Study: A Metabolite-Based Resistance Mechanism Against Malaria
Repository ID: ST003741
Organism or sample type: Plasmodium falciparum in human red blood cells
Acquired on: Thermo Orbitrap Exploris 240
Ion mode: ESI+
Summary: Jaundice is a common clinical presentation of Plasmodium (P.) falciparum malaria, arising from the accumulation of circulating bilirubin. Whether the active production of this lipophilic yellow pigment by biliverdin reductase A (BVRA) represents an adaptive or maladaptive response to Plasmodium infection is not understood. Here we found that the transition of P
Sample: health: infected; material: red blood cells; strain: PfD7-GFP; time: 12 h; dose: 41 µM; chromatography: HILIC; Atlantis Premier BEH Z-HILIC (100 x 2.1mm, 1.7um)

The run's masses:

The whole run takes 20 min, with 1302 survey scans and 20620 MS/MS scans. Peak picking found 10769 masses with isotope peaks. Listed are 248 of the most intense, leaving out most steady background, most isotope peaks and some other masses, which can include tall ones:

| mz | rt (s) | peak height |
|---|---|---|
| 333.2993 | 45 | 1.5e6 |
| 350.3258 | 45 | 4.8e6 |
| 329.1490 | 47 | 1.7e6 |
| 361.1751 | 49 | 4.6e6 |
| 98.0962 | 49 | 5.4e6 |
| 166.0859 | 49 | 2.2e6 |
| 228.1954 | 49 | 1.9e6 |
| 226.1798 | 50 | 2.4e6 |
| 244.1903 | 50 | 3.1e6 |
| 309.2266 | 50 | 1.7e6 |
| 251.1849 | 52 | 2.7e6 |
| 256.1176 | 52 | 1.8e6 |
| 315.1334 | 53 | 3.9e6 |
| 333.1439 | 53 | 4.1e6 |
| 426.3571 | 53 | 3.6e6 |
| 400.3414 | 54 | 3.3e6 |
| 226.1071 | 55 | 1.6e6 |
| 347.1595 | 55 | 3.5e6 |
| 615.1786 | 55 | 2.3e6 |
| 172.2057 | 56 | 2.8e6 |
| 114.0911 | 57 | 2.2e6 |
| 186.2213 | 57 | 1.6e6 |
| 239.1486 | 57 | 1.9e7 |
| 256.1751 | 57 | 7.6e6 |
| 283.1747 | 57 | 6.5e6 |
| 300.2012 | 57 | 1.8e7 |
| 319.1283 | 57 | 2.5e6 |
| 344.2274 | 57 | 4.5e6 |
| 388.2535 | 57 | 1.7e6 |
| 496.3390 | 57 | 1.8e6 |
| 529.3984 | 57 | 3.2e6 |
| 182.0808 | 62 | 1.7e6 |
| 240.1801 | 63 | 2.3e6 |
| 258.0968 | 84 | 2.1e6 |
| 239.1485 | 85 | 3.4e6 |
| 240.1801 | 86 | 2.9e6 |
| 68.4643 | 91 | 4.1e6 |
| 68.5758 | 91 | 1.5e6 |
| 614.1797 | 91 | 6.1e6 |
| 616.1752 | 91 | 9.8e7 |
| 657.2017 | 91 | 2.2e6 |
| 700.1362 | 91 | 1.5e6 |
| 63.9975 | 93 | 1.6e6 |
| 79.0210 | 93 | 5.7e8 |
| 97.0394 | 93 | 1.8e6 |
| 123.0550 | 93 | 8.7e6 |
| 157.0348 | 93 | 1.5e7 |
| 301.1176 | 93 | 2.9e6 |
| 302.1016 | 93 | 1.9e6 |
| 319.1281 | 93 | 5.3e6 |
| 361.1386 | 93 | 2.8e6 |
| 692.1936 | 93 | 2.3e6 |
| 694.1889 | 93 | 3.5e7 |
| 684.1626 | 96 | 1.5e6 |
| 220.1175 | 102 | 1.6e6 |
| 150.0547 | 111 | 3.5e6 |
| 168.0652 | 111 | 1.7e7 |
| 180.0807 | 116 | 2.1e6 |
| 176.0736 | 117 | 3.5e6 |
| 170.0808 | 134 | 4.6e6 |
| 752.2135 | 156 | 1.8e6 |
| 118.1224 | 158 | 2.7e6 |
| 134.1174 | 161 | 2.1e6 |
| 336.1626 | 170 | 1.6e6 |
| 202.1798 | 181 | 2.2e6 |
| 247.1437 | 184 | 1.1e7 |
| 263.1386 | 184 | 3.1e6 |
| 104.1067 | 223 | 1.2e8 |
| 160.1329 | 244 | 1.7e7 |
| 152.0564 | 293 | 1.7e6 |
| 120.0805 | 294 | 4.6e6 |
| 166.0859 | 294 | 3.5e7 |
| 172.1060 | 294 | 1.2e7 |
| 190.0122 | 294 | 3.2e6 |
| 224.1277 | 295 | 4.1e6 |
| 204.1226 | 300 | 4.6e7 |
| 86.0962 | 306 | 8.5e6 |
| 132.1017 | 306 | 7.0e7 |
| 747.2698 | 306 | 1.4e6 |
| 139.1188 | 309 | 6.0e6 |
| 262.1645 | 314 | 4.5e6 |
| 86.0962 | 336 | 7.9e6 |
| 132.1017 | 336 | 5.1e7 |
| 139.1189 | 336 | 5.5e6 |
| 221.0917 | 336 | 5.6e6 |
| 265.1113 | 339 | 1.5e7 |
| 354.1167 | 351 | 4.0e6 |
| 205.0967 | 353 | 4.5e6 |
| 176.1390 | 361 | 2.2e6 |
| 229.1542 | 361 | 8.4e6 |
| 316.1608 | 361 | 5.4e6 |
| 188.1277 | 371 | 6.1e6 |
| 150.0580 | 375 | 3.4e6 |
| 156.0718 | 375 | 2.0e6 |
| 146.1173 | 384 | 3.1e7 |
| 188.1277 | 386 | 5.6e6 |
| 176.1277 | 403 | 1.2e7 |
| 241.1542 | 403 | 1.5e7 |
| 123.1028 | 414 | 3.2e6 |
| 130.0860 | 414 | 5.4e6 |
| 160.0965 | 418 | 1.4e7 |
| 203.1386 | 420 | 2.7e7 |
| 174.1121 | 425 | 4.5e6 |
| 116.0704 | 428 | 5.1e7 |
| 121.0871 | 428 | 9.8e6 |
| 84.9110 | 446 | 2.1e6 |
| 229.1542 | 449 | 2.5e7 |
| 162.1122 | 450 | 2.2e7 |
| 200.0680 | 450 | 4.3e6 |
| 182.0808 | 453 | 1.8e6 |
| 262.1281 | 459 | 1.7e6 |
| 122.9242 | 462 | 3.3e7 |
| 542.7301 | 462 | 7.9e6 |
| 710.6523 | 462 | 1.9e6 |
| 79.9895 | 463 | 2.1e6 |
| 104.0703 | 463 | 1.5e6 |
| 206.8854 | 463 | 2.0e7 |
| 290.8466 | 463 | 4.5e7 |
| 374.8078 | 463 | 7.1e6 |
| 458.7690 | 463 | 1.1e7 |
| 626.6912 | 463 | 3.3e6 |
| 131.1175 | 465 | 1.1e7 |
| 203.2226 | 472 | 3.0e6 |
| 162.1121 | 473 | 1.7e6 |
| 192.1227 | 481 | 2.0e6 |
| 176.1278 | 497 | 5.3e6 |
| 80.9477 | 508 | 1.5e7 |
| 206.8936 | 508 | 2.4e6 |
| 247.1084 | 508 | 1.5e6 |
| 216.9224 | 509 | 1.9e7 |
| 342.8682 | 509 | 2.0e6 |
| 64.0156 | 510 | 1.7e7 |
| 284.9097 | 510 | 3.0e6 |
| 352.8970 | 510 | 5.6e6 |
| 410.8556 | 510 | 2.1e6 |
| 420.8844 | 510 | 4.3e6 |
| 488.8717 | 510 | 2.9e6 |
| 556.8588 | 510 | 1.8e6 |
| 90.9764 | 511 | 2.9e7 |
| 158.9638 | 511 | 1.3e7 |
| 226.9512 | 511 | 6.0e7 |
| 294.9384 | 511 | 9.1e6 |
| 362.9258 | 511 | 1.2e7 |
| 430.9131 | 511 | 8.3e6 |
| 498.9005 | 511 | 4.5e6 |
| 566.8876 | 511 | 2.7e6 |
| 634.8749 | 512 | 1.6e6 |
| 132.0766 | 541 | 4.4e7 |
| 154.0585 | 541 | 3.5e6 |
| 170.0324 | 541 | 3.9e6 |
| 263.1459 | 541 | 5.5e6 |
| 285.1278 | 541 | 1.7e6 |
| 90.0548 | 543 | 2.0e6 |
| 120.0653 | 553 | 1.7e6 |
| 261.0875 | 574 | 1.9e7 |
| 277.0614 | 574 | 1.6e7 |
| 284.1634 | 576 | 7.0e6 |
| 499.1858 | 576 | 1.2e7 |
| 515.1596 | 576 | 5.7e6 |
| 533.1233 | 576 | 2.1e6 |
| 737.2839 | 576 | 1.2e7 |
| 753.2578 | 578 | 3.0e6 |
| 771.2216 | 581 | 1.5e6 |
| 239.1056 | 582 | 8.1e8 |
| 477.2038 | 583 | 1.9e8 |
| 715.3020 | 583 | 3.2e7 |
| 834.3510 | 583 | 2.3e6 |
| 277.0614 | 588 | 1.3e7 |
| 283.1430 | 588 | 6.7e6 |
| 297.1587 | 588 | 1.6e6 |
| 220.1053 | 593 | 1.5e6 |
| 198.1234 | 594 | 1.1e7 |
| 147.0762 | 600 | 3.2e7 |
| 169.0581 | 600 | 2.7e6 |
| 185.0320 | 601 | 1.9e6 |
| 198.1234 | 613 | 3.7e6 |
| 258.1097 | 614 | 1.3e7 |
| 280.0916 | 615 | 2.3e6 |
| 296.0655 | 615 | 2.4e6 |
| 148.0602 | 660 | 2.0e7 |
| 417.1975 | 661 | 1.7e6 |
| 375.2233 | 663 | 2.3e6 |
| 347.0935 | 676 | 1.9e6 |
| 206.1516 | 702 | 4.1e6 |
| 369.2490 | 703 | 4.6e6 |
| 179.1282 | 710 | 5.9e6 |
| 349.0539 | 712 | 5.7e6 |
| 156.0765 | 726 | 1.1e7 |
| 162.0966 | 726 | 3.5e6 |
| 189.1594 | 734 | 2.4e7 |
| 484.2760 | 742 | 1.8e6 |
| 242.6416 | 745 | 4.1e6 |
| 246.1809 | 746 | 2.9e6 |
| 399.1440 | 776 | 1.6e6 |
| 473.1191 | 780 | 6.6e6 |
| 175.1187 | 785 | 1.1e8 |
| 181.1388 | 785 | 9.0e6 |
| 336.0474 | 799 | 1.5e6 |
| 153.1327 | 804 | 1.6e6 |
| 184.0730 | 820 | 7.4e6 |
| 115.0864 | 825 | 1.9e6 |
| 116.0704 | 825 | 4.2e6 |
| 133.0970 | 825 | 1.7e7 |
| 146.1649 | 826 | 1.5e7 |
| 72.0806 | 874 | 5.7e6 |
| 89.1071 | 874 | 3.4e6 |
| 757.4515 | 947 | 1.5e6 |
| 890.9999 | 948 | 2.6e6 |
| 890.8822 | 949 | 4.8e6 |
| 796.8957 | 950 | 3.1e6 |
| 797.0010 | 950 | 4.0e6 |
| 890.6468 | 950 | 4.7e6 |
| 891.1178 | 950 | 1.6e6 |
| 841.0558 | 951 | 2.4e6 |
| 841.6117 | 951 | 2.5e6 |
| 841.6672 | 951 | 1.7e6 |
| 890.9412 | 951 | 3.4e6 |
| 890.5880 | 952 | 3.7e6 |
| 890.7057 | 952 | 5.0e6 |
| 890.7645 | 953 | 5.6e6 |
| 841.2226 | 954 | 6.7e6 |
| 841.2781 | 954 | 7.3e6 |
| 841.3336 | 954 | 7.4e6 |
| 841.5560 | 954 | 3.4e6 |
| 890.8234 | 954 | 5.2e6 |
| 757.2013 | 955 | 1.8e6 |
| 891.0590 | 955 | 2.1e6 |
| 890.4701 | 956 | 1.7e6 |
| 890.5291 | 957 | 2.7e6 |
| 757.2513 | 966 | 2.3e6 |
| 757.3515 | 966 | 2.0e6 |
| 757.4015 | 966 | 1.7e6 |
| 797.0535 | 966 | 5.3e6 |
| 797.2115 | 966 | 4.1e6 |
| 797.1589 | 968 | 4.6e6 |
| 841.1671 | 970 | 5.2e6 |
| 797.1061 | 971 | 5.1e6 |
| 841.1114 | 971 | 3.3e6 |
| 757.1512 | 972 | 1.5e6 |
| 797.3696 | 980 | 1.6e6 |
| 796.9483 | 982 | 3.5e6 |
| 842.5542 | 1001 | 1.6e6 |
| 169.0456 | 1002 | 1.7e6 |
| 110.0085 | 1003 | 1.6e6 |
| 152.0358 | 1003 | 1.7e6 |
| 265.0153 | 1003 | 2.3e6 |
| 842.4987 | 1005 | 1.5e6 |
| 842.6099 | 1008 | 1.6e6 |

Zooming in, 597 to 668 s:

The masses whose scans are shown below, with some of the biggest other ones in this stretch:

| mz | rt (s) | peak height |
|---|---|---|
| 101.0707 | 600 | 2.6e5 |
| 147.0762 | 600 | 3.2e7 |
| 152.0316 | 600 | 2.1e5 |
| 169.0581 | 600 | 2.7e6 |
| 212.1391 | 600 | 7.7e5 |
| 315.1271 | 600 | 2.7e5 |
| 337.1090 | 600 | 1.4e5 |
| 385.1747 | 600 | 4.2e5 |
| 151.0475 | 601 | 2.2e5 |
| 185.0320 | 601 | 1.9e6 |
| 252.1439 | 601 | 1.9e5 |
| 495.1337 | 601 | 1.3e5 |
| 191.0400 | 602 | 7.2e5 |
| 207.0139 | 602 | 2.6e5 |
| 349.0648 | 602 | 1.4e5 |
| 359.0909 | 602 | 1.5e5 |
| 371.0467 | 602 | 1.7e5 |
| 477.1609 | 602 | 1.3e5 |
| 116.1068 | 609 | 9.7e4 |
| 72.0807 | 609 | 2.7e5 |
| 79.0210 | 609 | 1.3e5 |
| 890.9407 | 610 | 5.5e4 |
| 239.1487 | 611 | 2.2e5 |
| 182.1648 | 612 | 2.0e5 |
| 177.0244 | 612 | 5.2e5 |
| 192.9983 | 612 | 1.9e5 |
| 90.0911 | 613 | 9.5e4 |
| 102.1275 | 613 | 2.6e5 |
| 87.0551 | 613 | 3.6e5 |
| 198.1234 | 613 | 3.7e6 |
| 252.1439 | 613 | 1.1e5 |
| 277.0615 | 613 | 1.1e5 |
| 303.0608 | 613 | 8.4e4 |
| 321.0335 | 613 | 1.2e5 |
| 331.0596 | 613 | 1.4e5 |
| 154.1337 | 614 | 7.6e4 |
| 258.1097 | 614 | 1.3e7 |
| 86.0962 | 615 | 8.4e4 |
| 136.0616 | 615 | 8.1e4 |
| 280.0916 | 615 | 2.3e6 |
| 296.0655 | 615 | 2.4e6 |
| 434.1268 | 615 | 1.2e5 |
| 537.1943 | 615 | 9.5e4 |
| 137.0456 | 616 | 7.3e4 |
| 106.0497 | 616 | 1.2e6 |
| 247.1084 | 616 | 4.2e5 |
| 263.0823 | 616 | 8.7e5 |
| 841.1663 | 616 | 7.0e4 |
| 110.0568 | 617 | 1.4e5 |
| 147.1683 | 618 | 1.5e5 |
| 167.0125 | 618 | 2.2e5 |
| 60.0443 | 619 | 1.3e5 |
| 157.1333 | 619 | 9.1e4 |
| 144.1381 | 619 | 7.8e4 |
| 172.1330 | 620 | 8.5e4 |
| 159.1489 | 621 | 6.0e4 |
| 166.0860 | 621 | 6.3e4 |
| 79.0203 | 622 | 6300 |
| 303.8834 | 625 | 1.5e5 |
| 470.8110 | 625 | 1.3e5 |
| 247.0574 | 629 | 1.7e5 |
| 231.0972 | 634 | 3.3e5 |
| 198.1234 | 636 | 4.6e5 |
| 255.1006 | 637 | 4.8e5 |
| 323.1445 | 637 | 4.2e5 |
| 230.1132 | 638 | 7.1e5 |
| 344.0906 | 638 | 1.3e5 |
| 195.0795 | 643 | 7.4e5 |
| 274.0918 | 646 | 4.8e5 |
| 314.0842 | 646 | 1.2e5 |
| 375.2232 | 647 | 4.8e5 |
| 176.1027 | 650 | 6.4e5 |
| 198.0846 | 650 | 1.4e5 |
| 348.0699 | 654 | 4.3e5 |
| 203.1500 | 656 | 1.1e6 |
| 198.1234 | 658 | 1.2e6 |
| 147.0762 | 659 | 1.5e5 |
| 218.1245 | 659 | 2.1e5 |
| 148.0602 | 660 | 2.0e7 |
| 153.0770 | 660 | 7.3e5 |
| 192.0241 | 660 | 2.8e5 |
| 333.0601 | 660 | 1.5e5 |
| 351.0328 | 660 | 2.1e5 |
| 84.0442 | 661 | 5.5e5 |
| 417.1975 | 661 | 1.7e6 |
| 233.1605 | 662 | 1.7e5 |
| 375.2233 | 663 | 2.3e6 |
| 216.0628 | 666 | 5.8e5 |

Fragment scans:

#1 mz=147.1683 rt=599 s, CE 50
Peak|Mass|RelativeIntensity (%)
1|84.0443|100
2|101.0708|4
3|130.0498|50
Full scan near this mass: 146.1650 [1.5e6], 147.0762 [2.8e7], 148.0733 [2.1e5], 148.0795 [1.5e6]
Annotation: Ion formula C7H20N3+; adduct and structure open. What was isolated is the M+1 isotope of that ion. The spectrum may be mixed.

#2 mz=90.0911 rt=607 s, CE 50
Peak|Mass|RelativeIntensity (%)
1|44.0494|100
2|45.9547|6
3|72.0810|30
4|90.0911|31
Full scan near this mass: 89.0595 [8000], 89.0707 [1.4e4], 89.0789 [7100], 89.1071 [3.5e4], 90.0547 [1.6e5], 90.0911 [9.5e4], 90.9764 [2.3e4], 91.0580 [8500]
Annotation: Likely formula C4H11NO ([M+H]+, ion C4H12NO+). Estimated probability 0.84. Class: Organonitrogen compounds. The spectrum may be mixed.
Candidates for C4H11NO [M+H]+, with the chance of each: Dimethylethanolamine, CN(C)CCO, p=0.43 | 2-(ethylamino)ethanol, CCNCCO, p=0.07 | none of these, p=0.50
Annotated peaks: 90.0911 precursor | 72.0810 C4H10N+ (loss of H2O) | 44.0494 C2H6N+ (loss of C2H6O)

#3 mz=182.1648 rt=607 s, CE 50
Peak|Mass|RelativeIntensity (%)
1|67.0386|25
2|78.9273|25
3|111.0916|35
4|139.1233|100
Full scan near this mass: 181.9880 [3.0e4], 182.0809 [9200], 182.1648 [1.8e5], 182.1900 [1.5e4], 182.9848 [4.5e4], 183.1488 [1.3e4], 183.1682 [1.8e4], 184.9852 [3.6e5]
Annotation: Likely formula C10H19N3 ([M+H]+, ion C10H20N3+). Estimated probability 0.80.
Annotated peaks: 139.1233 C8H15N2+ (loss of C2H5N) | 111.0916 C6H11N2+ (loss of C4H9N)

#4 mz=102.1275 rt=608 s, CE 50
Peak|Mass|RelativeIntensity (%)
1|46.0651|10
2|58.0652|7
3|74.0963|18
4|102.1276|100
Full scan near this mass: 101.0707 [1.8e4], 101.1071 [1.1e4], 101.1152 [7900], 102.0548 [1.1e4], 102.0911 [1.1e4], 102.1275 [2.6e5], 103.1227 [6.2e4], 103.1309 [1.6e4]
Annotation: [M+H]+ of C6H15N, probably Triethylamine, CCN(CC)CC. Estimated probability 0.71. Class: Organonitrogen compounds.
Candidates for C6H15N [M+H]+, with the chance of each: Triethylamine, CCN(CC)CC, p=0.71 | none of these, p=0.29
Annotated peaks: 102.1276 precursor | 74.0963 C4H12N+ (loss of C2H4) | 58.0652 C3H8N+ (loss of C3H8) | 46.0651 C2H8N+ (loss of C4H8)

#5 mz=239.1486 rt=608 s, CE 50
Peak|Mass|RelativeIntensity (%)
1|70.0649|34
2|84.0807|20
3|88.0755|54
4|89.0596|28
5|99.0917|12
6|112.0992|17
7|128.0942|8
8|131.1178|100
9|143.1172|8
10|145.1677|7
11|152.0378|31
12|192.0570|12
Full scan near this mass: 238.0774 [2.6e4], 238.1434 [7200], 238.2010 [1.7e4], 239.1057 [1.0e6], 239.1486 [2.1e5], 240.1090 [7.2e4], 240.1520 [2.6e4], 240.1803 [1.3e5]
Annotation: Fragments with one fitting formula: 131.1178 C6H15N2O+, 99.0917 C5H11N2+, 89.0596 C4H9O2+, 88.0755 C4H10NO+, 84.0807 C5H10N+, 70.0649 C4H8N+. No confident formula. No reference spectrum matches. The spectrum may be mixed.

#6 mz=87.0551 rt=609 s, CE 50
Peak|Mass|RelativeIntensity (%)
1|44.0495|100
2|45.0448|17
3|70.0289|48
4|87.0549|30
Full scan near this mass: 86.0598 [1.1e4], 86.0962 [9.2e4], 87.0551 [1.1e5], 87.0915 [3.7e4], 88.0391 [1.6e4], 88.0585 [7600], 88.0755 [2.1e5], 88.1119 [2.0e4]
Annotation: [M+H]+ of C3H6N2O; best candidate, uncertain: 2-Imidazolidinone, O=C1NCCN1. Estimated probability 0.64.
Candidates for C3H6N2O [M+H]+, with the chance of each: 2-Imidazolidinone, O=C1NCCN1, p=0.64 | 4-methyl-1,3-diazetidin-2-one, CC1NC(=O)N1, p=0.08 | none of these, p=0.28
Annotated peaks: 87.0549 precursor | 70.0289 C3H4NO+ (loss of NH3) | 44.0495 C2H6N+ (loss of HNCO)

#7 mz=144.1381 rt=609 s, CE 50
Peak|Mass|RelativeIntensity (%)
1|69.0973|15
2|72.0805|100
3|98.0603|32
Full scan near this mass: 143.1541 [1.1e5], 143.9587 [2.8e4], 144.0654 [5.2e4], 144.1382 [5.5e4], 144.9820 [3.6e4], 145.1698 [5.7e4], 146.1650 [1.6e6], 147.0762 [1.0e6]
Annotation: Likely formula C8H17NO ([M+H]+, ion C8H18NO+). Estimated probability 0.74. The spectrum may be mixed.
Annotated peaks: 72.0805 C4H10N+ (loss of C4H8O)

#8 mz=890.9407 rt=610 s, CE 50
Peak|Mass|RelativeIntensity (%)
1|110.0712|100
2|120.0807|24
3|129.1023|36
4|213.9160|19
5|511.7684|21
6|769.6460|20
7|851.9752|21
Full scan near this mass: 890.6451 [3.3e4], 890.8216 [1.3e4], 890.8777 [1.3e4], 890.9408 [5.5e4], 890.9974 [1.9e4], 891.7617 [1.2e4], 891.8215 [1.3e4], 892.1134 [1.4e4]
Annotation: Fragments with one fitting formula: 129.1023 C6H13N2O+, 120.0807 C8H10N+, 110.0712 C5H8N3+. No confident formula. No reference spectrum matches. The spectrum may be mixed.

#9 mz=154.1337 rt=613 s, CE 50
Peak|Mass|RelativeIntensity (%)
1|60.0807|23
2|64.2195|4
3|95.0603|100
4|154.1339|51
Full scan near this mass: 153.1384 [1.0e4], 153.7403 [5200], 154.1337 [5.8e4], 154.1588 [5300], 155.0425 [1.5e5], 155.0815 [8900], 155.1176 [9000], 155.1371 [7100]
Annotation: Ion formula C8H16N3+; adduct and structure open. May be an in-source fragment. Estimated probability 1.00.
Annotated peaks: 154.1339 precursor | 95.0603 C5H7N2+ (loss of C3H9N) | 60.0807 C3H10N+ (loss of C5H6N2)

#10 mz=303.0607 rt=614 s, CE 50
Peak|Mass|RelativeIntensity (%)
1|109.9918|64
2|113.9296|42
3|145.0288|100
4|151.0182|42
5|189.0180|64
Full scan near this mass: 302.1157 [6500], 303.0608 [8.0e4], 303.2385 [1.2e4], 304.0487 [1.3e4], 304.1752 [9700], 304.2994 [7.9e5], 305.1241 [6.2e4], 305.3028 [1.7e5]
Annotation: Best ion formula, uncertain: C14H11N2O6+. Estimated probability 0.64.
Annotated peaks: 145.0288 C9H5O2+ (loss of C5H6N2O4)

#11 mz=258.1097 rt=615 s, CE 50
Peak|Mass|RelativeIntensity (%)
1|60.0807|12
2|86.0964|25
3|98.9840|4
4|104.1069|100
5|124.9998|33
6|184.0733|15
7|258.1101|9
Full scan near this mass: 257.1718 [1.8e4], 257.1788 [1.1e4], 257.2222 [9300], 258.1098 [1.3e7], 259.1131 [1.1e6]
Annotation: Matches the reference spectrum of Glycero-3-phosphocholine. Formula C8H20NO6P, ion [M+H]+, structure C[N+](C)(C)CCOP(=O)([O-])OCC(O)CO.
Annotated peaks: 258.1101 precursor | 184.0733 C5H15NO4P+ (loss of C3H6O2) | 124.9998 C2H6O4P+ (loss of C6H15NO2) | 104.1069 C5H14NO+ (loss of C3H7O5P) | 98.9840 H4O4P+ (loss of C8H17NO2) | 86.0964 C5H12N+ (loss of C3H9O6P) | 60.0807 C3H10N+ (loss of C5H11O6P)

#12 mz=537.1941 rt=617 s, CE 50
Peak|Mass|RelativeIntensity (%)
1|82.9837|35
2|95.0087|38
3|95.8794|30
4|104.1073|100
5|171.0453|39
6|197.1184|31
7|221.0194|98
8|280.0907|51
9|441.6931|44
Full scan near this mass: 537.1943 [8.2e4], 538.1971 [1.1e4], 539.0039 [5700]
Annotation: Comes out with scan 11, and the two masses fit one molecule, C8H20NO6P, as [M+H]+ there and [2M+Na]+ here. [2M+Na]+ of C8H20NO6P, probably Glycero-3-phosphocholine, C[N+](C)(C)CCOP(=O)([O-])OCC(O)CO. Another ion of the same compound would help confirm this. Estimated probability 0.83.
Annotated peaks: 221.0194 C9H5N2O5+ | 104.1073 C5H14NO+ choline

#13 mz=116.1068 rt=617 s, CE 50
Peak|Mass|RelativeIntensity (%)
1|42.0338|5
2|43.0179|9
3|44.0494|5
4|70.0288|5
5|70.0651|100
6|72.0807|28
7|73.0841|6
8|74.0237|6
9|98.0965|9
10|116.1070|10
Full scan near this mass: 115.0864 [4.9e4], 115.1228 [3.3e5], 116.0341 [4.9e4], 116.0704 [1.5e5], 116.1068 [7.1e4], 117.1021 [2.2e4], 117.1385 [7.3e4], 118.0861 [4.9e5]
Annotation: Ion formula C6H14NO+; adduct and structure open. This scan alone may not settle the call. Estimated probability 0.98. The spectrum may be mixed.
Annotated peaks: 116.1070 precursor | 98.0965 C6H12N+ (loss of H2O) | 72.0807 C4H10N+ (loss of C2H4O) | 70.0651 C4H8N+ (loss of C2H6O) | 44.0494 C2H6N+ (loss of C4H8O) | 43.0179 C2H3O+ (loss of C4H11N) | 42.0338 C2H4N+ (loss of C4H10O)

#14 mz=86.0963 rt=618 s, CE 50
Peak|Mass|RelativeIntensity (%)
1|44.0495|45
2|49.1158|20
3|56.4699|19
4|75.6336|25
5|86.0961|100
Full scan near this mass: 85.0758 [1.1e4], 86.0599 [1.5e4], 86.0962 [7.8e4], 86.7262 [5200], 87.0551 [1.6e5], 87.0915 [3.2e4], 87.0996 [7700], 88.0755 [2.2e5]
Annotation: Ion formula C5H12N+; adduct and structure open. This scan alone may not settle the call.

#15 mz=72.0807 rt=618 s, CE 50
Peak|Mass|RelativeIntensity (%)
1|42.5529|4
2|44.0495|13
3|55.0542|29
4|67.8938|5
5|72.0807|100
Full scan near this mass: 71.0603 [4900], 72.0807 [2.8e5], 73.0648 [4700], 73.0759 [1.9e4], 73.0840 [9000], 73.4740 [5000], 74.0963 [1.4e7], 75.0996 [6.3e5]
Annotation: Likely formula C4H9N ([M+H]+, ion C4H10N+). Estimated probability 0.93.
Candidates for C4H9N [M+H]+, with the chance of each: Pyrrolidine, C1CCNC1, p=0.18 | but-1-en-2-amine, C=C(N)CC, p=0.03 | N-methylprop-1-en-2-amine, C=C(C)NC, p=0.03 | none of these, p=0.76
Annotated peaks: 72.0807 precursor | 55.0542 C4H7+ (loss of NH3) | 44.0495 C2H6N+ (loss of C2H4)

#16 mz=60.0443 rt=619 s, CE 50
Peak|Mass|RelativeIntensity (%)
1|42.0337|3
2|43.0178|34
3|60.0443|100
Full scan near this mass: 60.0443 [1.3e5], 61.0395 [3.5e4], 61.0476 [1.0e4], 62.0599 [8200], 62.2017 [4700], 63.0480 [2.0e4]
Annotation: Ion formula C2H6NO+; adduct and structure open. May be an in-source fragment. Estimated probability 1.00.
Annotated peaks: 60.0443 precursor | 43.0178 C2H3O+ (loss of NH3) | 42.0337 C2H4N+ (loss of H2O)

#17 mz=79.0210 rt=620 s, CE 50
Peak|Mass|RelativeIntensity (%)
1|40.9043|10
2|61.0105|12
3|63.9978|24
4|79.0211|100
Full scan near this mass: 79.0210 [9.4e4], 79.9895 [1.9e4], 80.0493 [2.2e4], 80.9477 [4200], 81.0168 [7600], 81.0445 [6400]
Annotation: Tentatively Dimethyl sulfoxide, C[S+](C)[O-] or a related isomer (C2H6OS, [M+H]+). Estimated probability 0.53.
Candidates for C2H6OS [M+H]+, with the chance of each: Dimethyl sulfoxide, C[S+](C)[O-], p=0.43 | 2-Mercaptoethanol, OCCS, p=0.10 | 1-sulfanylethanol, CC(O)S, p=0.05 | none of these, p=0.42
Annotated peaks: 79.0211 precursor | 61.0105 C2H5S+ (loss of H2O)

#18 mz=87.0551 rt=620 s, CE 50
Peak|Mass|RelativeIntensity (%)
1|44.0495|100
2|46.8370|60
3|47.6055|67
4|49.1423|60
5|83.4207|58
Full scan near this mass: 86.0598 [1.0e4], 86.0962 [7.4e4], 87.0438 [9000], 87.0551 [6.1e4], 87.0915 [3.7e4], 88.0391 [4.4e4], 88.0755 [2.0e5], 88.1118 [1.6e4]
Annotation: Ion formula C3H7N2O+; adduct and structure open. This scan alone may not settle the call.

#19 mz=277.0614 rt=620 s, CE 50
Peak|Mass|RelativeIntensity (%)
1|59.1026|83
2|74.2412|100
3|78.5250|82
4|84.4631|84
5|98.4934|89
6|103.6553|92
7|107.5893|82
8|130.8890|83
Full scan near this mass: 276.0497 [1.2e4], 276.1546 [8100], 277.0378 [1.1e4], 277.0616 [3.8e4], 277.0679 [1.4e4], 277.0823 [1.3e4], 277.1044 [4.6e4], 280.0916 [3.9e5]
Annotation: Ion formula C8H18KN2O4S+; adduct and structure open. Another ion of the same compound would help confirm this. Some main peaks are unassigned, so the spectrum may be mixed. The spectrum may be mixed.

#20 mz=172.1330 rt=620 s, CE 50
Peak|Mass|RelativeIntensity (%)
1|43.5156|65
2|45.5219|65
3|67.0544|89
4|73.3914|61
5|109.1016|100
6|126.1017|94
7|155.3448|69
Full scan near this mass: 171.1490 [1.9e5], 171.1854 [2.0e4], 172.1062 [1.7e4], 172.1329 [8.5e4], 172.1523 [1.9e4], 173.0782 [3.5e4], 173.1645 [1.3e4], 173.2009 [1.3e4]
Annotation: Ion formula C9H18NO2+; adduct and structure open. Some main peaks are unassigned, so the spectrum may be mixed.

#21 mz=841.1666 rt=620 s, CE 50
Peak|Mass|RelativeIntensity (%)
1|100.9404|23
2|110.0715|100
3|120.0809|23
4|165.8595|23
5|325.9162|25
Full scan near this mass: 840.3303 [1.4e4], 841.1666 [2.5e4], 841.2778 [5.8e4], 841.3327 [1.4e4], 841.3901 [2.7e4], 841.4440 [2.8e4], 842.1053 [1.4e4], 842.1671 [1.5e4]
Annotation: Fragments with one fitting formula: 120.0809 C8H10N+, 110.0715 C5H8N3+. No confident formula. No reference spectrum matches. The spectrum may be mixed.

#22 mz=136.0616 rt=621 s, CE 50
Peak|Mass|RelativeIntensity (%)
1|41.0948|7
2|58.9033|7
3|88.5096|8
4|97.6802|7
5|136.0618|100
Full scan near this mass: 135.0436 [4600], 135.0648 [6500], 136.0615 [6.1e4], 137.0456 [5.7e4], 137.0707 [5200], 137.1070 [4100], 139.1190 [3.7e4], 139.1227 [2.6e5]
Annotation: Ion formula C5H6N5+; adduct and structure open. This scan alone may not settle the call.

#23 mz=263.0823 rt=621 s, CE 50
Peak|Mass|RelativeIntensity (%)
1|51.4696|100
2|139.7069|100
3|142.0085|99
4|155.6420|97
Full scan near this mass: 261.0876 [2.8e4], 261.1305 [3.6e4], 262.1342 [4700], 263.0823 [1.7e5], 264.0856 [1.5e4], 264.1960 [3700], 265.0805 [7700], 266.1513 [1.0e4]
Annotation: Best ion formula, uncertain: C8H20KN2O3S+. Another ion of the same compound would help confirm this. Some main peaks are unassigned, so the spectrum may be mixed.

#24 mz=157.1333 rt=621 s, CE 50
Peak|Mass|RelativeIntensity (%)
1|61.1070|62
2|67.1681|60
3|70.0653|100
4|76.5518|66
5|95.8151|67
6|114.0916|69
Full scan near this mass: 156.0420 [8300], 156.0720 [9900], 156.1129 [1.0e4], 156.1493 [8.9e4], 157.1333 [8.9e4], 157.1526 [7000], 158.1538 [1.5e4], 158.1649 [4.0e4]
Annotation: Likely formula C8H16N2O ([M+H]+, ion C8H17N2O+). Some main peaks are unassigned, so the spectrum may be mixed.

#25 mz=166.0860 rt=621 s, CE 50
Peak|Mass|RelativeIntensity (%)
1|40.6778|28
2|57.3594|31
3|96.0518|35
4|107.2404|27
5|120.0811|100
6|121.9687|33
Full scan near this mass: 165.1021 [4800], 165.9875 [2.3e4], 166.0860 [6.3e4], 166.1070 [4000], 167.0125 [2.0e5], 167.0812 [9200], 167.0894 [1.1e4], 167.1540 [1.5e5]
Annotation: Likely formula C9H11NO2 ([M+H]+, ion C9H12NO2+). Some main peaks are unassigned, so the spectrum may be mixed.

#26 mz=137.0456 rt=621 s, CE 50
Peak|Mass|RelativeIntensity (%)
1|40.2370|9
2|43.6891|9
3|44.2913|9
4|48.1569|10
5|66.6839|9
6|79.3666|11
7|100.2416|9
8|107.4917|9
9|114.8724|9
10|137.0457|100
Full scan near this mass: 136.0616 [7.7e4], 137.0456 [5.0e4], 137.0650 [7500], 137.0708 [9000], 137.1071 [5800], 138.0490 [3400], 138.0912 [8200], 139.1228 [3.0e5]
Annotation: Ion formula C5H5N4O+; adduct and structure open. This scan alone may not settle the call.

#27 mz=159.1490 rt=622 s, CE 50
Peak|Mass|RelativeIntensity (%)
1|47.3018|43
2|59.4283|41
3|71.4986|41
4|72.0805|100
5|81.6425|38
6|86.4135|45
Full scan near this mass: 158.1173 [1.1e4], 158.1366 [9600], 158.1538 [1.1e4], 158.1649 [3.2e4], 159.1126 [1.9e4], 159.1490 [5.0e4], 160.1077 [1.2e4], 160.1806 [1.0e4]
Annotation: Ion formula C8H19N2O+; adduct and structure open. This scan alone may not settle the call. Some main peaks are unassigned, so the spectrum may be mixed.

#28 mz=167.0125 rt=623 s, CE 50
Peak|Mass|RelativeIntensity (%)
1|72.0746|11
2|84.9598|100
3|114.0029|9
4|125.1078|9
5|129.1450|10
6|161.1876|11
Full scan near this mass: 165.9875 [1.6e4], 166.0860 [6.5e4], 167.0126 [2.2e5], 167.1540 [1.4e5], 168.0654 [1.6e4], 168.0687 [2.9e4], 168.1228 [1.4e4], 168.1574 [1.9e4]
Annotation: Likely inorganic or metal-containing ion. This scan alone may not settle the call. Estimated probability 0.78.

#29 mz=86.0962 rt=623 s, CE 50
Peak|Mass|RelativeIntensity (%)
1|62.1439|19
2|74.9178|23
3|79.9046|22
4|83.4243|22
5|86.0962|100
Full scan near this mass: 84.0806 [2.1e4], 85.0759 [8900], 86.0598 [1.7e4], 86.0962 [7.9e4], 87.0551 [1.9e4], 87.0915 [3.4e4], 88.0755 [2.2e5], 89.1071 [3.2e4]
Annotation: Ion formula C5H12N+; adduct and structure open. This scan alone may not settle the call.

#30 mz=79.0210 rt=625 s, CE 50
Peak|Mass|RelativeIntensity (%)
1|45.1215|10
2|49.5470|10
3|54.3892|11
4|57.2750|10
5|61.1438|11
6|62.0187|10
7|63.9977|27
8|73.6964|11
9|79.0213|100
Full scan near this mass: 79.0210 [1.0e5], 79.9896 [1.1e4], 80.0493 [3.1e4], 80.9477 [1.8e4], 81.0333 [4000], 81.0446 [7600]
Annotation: Ion formula C2H7OS+; adduct and structure open. This scan alone may not settle the call.

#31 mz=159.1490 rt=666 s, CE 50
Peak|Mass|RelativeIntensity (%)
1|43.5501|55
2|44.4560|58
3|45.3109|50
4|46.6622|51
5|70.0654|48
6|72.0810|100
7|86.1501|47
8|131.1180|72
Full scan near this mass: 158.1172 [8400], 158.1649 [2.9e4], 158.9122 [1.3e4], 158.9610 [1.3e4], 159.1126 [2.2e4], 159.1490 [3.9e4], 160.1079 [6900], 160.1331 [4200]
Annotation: Likely formula C8H18N2O ([M+H]+, ion C8H19N2O+). Some main peaks are unassigned, so the spectrum may be mixed. The spectrum may be mixed.

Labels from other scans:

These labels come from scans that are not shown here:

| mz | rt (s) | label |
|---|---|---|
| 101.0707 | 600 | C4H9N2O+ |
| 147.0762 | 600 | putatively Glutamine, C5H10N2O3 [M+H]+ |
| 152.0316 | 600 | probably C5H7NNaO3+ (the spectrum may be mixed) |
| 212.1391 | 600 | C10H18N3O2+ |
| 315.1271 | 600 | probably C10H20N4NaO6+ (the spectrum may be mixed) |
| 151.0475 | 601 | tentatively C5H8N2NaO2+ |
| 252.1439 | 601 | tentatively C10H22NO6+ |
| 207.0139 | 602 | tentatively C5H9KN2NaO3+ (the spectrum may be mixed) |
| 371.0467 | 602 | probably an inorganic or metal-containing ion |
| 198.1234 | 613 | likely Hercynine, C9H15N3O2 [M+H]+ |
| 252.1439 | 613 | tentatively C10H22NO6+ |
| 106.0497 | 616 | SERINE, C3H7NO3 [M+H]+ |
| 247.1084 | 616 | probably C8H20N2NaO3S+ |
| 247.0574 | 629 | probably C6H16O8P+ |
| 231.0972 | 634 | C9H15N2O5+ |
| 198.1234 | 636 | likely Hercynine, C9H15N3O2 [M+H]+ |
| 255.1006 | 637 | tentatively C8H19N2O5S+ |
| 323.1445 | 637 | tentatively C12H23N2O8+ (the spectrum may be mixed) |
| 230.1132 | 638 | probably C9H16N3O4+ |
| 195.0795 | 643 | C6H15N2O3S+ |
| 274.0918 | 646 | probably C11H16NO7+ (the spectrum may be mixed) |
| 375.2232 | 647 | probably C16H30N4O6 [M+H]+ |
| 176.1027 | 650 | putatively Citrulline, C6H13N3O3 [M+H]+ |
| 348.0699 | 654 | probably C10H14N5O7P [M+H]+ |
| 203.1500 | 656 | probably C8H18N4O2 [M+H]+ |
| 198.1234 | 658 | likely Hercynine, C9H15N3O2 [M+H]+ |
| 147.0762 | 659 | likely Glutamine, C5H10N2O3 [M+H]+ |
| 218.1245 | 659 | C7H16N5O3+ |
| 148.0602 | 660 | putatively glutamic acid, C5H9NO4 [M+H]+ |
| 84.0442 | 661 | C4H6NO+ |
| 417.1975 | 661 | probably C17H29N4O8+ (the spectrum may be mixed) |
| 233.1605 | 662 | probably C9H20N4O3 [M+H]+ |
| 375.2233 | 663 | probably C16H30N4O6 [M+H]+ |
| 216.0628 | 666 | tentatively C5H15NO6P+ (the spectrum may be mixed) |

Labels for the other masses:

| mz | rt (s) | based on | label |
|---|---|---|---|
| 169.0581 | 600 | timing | probably [M+Na]+ of the molecule that gives 147.0762 (putatively Glutamine) |
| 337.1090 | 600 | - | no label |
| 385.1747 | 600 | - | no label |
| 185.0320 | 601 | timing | probably [M+K]+ of the molecule that gives 147.0762 (putatively Glutamine) |
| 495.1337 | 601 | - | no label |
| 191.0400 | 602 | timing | probably [M+2Na-H]+ of the molecule that gives 147.0762 (putatively Glutamine) |
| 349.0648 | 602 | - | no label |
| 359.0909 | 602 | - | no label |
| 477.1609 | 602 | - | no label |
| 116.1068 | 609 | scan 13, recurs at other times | probably C6H14NO+ (the spectrum may be mixed) (perhaps background, or a peak's tail) |
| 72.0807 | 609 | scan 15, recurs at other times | probably C4H9N [M+H]+ (perhaps background, or a peak's tail) |
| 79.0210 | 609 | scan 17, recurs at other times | tentatively Dimethyl sulfoxide or an isomer, C2H6OS [M+H]+, usually a lab contaminant (perhaps background, or a peak's tail) |
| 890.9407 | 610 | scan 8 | no label |
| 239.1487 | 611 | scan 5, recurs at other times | no label (perhaps background, or a peak's tail) |
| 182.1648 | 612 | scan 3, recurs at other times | probably C10H19N3 [M+H]+ (perhaps background, or a peak's tail) |
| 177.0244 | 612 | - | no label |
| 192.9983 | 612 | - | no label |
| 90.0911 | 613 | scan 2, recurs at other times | probably C4H11NO [M+H]+ (the spectrum may be mixed) (perhaps background, or a peak's tail) |
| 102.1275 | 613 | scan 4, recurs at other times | likely Triethylamine, C6H15N [M+H]+, usually a lab contaminant (perhaps background, or a peak's tail) |
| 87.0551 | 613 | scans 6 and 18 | tentatively 2-Imidazolidinone, C3H6N2O [M+H]+ |
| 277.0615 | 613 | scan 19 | probably C8H18KN2O4S+ (the spectrum may be mixed) |
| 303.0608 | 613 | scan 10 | tentatively C14H11N2O6+ |
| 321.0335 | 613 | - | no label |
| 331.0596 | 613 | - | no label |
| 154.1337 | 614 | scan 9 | C8H16N3+ |
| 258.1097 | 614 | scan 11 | putatively Glycero-3-phosphocholine, C8H20NO6P [M+H]+ |
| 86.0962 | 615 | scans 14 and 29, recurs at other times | probably C5H12N+ (perhaps background, or a peak's tail) |
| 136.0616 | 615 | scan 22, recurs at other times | probably C5H6N5+ (perhaps background, or a peak's tail) |
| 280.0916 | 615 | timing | probably [M+Na]+ of the molecule that gives 258.1097 (putatively Glycero-3-phosphocholine) |
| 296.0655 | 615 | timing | probably [M+K]+ of the molecule that gives 258.1097 (putatively Glycero-3-phosphocholine) |
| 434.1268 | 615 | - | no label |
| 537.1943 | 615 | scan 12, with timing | probably [2M+Na]+ of the molecule that gives 258.1097 (putatively Glycero-3-phosphocholine) |
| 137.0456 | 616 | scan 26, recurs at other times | probably C5H5N4O+ (perhaps background, or a peak's tail) |
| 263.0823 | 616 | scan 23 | tentatively C8H20KN2O3S+ (the spectrum may be mixed) |
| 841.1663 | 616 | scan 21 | no label |
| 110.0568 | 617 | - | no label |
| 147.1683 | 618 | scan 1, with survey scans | probably an isotope peak of 146.1650 |
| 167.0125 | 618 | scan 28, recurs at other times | probably an inorganic or metal-containing ion (perhaps background, or a peak's tail) |
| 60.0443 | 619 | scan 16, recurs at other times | C2H6NO+ (perhaps background, or a peak's tail) |
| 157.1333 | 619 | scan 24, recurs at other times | probably C8H16N2O [M+H]+ (the spectrum may be mixed) (perhaps background, or a peak's tail) |
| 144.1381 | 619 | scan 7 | probably C8H17NO [M+H]+ (the spectrum may be mixed) |
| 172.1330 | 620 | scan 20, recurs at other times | probably C9H18NO2+ (the spectrum may be mixed) (perhaps background, or a peak's tail) |
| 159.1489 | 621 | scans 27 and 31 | probably C8H18N2O [M+H]+ (the spectrum may be mixed) |
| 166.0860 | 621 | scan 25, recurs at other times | probably C9H11NO2 [M+H]+ (the spectrum may be mixed) (perhaps background, or a peak's tail) |
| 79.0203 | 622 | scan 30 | probably C2H7OS+ |
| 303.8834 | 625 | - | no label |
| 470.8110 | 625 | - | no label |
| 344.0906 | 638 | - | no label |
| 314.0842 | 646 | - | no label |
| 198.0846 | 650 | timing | probably [M+Na]+ of the molecule that gives 176.1027 (putatively Citrulline) |
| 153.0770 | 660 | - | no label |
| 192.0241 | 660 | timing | probably [M+2Na-H]+ of the molecule that gives 148.0602 (putatively glutamic acid) |
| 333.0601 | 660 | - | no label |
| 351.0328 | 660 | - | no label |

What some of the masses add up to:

- At 600 s, 4 masses probably come from one molecule, putatively Glutamine (C5H10N2O3): 147.0762 [M+H]+, 169.0581 [M+Na]+, 185.0320 [M+K]+ and 191.0400 [M+2Na-H]+.
- At 614 s, 4 masses probably come from one molecule, putatively Glycero-3-phosphocholine (C8H20NO6P): 258.1097 [M+H]+, 280.0916 [M+Na]+, 296.0655 [M+K]+ and 537.1943 [2M+Na]+.
- At 650 s, 2 masses probably come from one molecule, putatively Citrulline (C6H13N3O3): 176.1027 [M+H]+ and 198.0846 [M+Na]+.
- At 660 s, 2 masses probably come from one molecule, putatively glutamic acid (C5H9NO4): 148.0602 [M+H]+ and 192.0241 [M+2Na-H]+.